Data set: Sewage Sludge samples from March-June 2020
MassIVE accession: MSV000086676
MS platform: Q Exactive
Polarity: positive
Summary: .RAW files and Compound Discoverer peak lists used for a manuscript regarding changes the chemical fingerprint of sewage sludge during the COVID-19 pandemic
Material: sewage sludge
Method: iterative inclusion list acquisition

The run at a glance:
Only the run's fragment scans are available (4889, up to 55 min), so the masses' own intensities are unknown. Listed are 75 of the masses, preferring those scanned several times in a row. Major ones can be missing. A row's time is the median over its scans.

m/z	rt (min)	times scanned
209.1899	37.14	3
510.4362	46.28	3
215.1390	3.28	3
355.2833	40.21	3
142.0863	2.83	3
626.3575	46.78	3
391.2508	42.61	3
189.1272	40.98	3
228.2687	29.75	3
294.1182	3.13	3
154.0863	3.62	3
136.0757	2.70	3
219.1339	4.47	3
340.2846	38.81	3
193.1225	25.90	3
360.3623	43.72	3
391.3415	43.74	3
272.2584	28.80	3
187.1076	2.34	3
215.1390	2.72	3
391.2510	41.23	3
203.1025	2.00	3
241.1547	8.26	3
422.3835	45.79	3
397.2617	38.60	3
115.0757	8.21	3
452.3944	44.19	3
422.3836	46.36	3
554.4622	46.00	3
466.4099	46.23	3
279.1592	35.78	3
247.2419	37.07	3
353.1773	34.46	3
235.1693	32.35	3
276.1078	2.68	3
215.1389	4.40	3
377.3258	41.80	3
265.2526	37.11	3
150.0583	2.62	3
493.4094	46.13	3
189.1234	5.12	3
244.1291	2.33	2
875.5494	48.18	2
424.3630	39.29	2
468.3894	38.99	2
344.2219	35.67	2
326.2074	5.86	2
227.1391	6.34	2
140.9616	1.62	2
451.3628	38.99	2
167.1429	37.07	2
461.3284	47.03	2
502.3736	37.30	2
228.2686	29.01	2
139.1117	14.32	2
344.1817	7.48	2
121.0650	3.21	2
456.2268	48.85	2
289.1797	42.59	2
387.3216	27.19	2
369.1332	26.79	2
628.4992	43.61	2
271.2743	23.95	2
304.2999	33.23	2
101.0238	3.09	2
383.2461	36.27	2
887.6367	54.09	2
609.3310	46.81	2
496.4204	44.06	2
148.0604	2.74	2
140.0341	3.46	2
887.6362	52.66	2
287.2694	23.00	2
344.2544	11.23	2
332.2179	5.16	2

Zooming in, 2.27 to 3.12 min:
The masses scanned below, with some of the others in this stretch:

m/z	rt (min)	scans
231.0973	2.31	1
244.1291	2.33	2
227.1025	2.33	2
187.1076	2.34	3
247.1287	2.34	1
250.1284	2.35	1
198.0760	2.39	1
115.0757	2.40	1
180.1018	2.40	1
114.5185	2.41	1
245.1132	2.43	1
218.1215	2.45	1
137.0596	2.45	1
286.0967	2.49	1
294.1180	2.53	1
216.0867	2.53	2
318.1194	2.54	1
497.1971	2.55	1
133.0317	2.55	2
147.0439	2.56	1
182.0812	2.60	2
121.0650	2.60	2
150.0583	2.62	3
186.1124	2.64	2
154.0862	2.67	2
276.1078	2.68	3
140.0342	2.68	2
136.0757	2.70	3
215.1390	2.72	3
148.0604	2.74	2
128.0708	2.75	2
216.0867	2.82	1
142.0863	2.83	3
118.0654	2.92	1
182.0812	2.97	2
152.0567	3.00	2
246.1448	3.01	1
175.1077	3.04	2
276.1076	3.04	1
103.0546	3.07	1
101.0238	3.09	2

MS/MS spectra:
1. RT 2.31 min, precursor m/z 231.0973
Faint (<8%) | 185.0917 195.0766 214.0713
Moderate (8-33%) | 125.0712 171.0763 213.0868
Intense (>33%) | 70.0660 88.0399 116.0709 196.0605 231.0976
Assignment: [M+H]+ of C9H14N2O5; probably Aspartyl-proline, NC(CC(=O)O)C(=O)N1CCCC1C(=O)O or a near isomer. Class: Carboxylic acids and derivatives.
Fragment ions:
m/z 231.0976 C9H15N2O5+ precursor
m/z 214.0713 C9H12NO5+ loss of NH3
m/z 196.0605 C9H10NO4+ loss of H2O + NH3
m/z 195.0766 C9H11N2O3+ loss of 2 H2O
m/z 171.0763 C7H11N2O3+ loss of C2H4O2
m/z 125.0712 C6H9N2O+ loss of C3H6O4
m/z 116.0709 C5H10NO2+ loss of C4H5NO3
m/z 88.0399 C3H6NO2+ loss of C6H9NO3
m/z 70.0660 C4H8N+ loss of C5H7NO5

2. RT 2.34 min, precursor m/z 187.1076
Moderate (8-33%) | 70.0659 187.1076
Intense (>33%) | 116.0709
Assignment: [M+H]+ of C8H14N2O3; probably Alanyl-proline, CC(N)C(=O)N1CCCC1C(=O)O or a near isomer. Class: Carboxylic acids and derivatives.
Fragment ions:
m/z 187.1076 C8H15N2O3+ precursor
m/z 116.0709 C5H10NO2+ loss of C3H5NO
m/z 70.0659 C4H8N+ loss of C4H7NO3

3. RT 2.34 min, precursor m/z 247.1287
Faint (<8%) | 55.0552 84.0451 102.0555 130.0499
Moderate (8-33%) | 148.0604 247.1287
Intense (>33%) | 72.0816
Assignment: [M+H]+ of C10H18N2O5; probably Val-Glu, CC(C)C(N)C(=O)NC(CCC(=O)O)C(=O)O or a near isomer. Class: Carboxylic acids and derivatives.
Fragment ions:
m/z 247.1287 C10H19N2O5+ precursor
m/z 148.0604 C5H10NO4+ loss of C5H9NO
m/z 130.0499 C5H8NO3+ loss of C5H11NO2
m/z 72.0816 C4H10N+ loss of C6H9NO5
m/z 55.0552 C4H7+ loss of C6H12N2O5

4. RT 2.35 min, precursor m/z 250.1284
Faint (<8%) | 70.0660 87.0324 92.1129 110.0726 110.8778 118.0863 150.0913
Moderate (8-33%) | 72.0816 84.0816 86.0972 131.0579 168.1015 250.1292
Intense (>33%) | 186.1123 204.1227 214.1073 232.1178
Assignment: Ion C10H20NO6+, likely [M+H]+ of C10H19NO6; structure open. Class: Carboxylic acids and derivatives.
Structure candidates for C10H19NO6 [M+H]+, most likely first:
0.14 CC(C)C(NCC1(O)OCC(O)C1O)C(=O)O (in silico)
0.13 CC(C)C(NCC(=O)C(O)C(O)CO)C(=O)O
0.04 O=C(O)CCCCNCC1(O)OCC(O)C1O
0.69 other
Fragment ions:
m/z 250.1292 C10H20NO6+ precursor
m/z 214.1073 C10H16NO4+ loss of 2 H2O
m/z 186.1123 C9H16NO3+ loss of CH2O2 + H2O
m/z 150.0913 C9H12NO+
m/z 86.0972 C5H12N+ loss of C5H8O6
m/z 84.0816 C5H10N+ loss of C5H10O6
m/z 72.0816 C4H10N+ loss of C6H10O6
m/z 70.0660 C4H8N+ loss of C6H12O6

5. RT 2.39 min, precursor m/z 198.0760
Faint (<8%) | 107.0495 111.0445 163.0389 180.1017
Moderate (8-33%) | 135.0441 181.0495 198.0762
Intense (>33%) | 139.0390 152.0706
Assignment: Tentatively dopa, NC(Cc1ccc(O)c(O)c1)C(=O)O or a related isomer (C9H11NO4, [M+H]+). Class: Carboxylic acids and derivatives.
Structure candidates for C9H11NO4 [M+H]+, most likely first:
0.46 dopa, NC(Cc1ccc(O)c(O)c1)C(=O)O
0.54 other
Fragment ions:
m/z 198.0762 C9H12NO4+ precursor
m/z 181.0495 C9H9O4+ loss of NH3
m/z 163.0389 C9H7O3+ loss of H2O + NH3
m/z 152.0706 C8H10NO2+ loss of CH2O2
m/z 139.0390 C7H7O3+ loss of C2H5NO
m/z 135.0441 C8H7O2+ loss of CH5NO2
m/z 111.0445 C6H7O2+ loss of C3H5NO2
m/z 107.0495 C7H7O+ loss of C2H5NO3

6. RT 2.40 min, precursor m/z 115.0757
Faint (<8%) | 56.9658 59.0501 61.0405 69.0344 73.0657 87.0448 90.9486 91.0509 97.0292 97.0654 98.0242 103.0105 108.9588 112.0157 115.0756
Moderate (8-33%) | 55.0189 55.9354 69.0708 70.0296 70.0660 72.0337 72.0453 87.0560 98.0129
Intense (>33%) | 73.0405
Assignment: Losses from the precursor: CH2O2 to 69.0708. Small ions: 97.0654 C6H9O+, 87.0560 C3H7N2O+, 87.0448 C4H7O2+. No confident formula. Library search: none.

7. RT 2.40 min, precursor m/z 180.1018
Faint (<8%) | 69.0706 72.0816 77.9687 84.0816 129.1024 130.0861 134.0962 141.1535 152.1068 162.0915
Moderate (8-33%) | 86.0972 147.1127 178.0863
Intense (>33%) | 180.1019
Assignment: The ion is C10H14NO2+.

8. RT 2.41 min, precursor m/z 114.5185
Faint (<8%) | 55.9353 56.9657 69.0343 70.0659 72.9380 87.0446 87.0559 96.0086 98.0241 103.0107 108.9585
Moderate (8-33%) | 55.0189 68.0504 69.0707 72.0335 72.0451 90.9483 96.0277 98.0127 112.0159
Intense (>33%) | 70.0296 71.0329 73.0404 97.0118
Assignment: No confident formula. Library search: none.

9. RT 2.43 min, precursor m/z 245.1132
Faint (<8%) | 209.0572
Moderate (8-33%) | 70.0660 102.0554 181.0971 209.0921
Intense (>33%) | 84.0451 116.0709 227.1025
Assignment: Tentatively Glu-Pro, NC(CCC(=O)O)C(=O)N1CCCC1C(=O)O or a related isomer (C10H16N2O5, [M+H]+). Class: Carboxylic acids and derivatives.
Fragment ions:
m/z 209.0921 C10H13N2O3+ loss of 2 H2O
m/z 181.0971 C9H13N2O2+ loss of CH2O2 + H2O
m/z 116.0709 C5H10NO2+ loss of C5H7NO3
m/z 102.0554 C4H8NO2+ loss of C6H9NO3
m/z 84.0451 C4H6NO+ loss of C6H11NO4
m/z 70.0660 C4H8N+ loss of C6H9NO5

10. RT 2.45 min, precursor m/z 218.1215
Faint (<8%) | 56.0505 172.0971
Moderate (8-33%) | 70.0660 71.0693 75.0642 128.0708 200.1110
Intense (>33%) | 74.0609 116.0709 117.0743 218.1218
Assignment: The ion is C9H17N2O4+. The selected precursor is its M+1 isotope peak.

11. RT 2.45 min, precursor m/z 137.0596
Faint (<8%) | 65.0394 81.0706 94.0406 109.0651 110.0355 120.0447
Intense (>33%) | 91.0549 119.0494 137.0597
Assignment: [M+H]+ of C8H8O2; best candidate, uncertain: Phenylacetic acid, O=C(O)Cc1ccccc1.
Structure candidates for C8H8O2 [M+H]+, most likely first:
0.68 Phenylacetic acid, O=C(O)Cc1ccccc1
0.05 2'-Hydroxyacetophenone, CC(=O)c1ccccc1O
0.04 3,4-Dihydroxystyrene, C=Cc1ccc(O)c(O)c1
0.23 other
Fragment ions:
m/z 137.0597 C8H9O2+ precursor
m/z 119.0494 C8H7O+ loss of H2O
m/z 109.0651 C7H9O+ loss of CO
m/z 91.0549 C7H7+ loss of CH2O2
m/z 81.0706 C6H9+ loss of C2O2

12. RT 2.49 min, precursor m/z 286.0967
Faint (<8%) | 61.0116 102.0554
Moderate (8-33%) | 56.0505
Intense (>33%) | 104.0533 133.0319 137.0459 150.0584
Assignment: Small ions: 137.0459 C5H5N4O+, 102.0554 C4H8NO2+. No confident formula. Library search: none.

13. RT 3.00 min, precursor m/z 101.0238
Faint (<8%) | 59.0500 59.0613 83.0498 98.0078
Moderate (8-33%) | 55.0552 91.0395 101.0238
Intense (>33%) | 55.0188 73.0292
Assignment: Losses from the precursor: CO to 73.0292, CH2O2 to 55.0188. No confident formula. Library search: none.

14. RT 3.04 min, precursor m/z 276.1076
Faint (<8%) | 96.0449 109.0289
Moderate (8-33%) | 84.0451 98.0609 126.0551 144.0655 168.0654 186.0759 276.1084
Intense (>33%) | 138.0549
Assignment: [M+H-H2O]+ of C11H19NO8; probably N-Acetylmuramic Acid, CC(=O)NC1C(O)OC(CO)C(O)C1OC(C)C(=O)O or a near isomer. Class: Organooxygen compounds.
Structure candidates, most likely first:
0.46 N-Acetylmuramic Acid, CC(=O)NC1C(O)OC(CO)C(O)C1OC(C)C(=O)O as [M+H-H2O]+
0.13 CC(O)=NC1C2OCC(O2)C(O)C1OC(C)C(=O)O as [M+H]+
0.41 other
Fragment ions:
m/z 276.1084 C11H18NO7+ precursor
m/z 186.0759 C8H12NO4+ loss of C3H6O3
m/z 168.0654 C8H10NO3+ loss of C3H8O4
m/z 144.0655 C6H10NO3+ loss of C5H8O4
m/z 138.0549 C7H8NO2+ loss of C4H10O5
m/z 126.0551 C6H8NO2+ loss of C5H10O5
m/z 109.0289 C6H5O2+ loss of C5H13NO5
m/z 98.0609 C5H8NO+ loss of C6H10O6
m/z 96.0449 C5H6NO+ loss of C6H12O6
m/z 84.0451 C4H6NO+ loss of C7H12O6

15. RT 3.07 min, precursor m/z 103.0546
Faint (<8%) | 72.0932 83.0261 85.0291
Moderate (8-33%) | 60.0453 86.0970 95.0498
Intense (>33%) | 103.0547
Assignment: No confident formula. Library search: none.

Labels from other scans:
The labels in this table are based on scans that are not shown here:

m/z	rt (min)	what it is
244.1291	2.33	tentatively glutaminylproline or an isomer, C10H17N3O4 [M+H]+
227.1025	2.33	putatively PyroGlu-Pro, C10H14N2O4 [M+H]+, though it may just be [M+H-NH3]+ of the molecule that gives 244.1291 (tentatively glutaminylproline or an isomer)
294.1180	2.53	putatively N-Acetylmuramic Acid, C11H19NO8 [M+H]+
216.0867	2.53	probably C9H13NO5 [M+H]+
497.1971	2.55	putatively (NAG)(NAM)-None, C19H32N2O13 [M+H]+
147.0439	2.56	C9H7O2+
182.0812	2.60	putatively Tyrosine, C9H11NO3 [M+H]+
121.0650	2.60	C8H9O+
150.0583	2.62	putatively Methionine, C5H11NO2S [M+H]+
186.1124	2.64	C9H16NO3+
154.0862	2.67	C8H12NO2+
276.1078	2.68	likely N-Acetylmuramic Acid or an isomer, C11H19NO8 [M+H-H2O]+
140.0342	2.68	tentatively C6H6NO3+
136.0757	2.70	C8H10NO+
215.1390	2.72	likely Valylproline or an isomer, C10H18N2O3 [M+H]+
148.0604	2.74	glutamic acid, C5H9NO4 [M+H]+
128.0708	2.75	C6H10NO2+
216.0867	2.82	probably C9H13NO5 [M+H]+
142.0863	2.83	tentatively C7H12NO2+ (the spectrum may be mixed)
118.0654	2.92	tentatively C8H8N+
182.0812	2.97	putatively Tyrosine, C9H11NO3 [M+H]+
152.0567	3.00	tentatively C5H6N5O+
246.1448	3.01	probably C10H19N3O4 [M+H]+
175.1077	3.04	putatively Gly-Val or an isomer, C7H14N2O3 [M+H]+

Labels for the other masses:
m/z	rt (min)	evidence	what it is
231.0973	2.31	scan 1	likely Aspartyl-proline or an isomer, C9H14N2O5 [M+H]+
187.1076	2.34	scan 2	likely Alanyl-proline or an isomer, C8H14N2O3 [M+H]+
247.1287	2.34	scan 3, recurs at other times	likely Val-Glu or an isomer, C10H18N2O5 [M+H]+ (perhaps background, or a peak's tail)
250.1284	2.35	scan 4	probably C10H19NO6 [M+H]+
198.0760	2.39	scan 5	tentatively dopa or an isomer, C9H11NO4 [M+H]+
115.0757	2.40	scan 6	unassigned
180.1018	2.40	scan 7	probably C10H14NO2+
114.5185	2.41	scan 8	unassigned
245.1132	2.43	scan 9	tentatively Glu-Pro or an isomer, C10H16N2O5 [M+H]+
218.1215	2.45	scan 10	perhaps an isotope peak of C9H17N2O4+
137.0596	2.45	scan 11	tentatively Phenylacetic acid, C8H8O2 [M+H]+
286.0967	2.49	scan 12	unassigned
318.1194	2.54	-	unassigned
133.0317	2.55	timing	probably [M+H-NH3]+ of the molecule that gives 150.0583 (putatively Methionine)
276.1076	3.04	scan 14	likely N-Acetylmuramic Acid or an isomer, C11H19NO8 [M+H-H2O]+
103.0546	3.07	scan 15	unassigned
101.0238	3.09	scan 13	unassigned

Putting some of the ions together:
- At 2.62 min, 2 masses probably come from one molecule, putatively Methionine (C5H11NO2S): 150.0583 [M+H]+ and 133.0317 [M+H-NH3]+.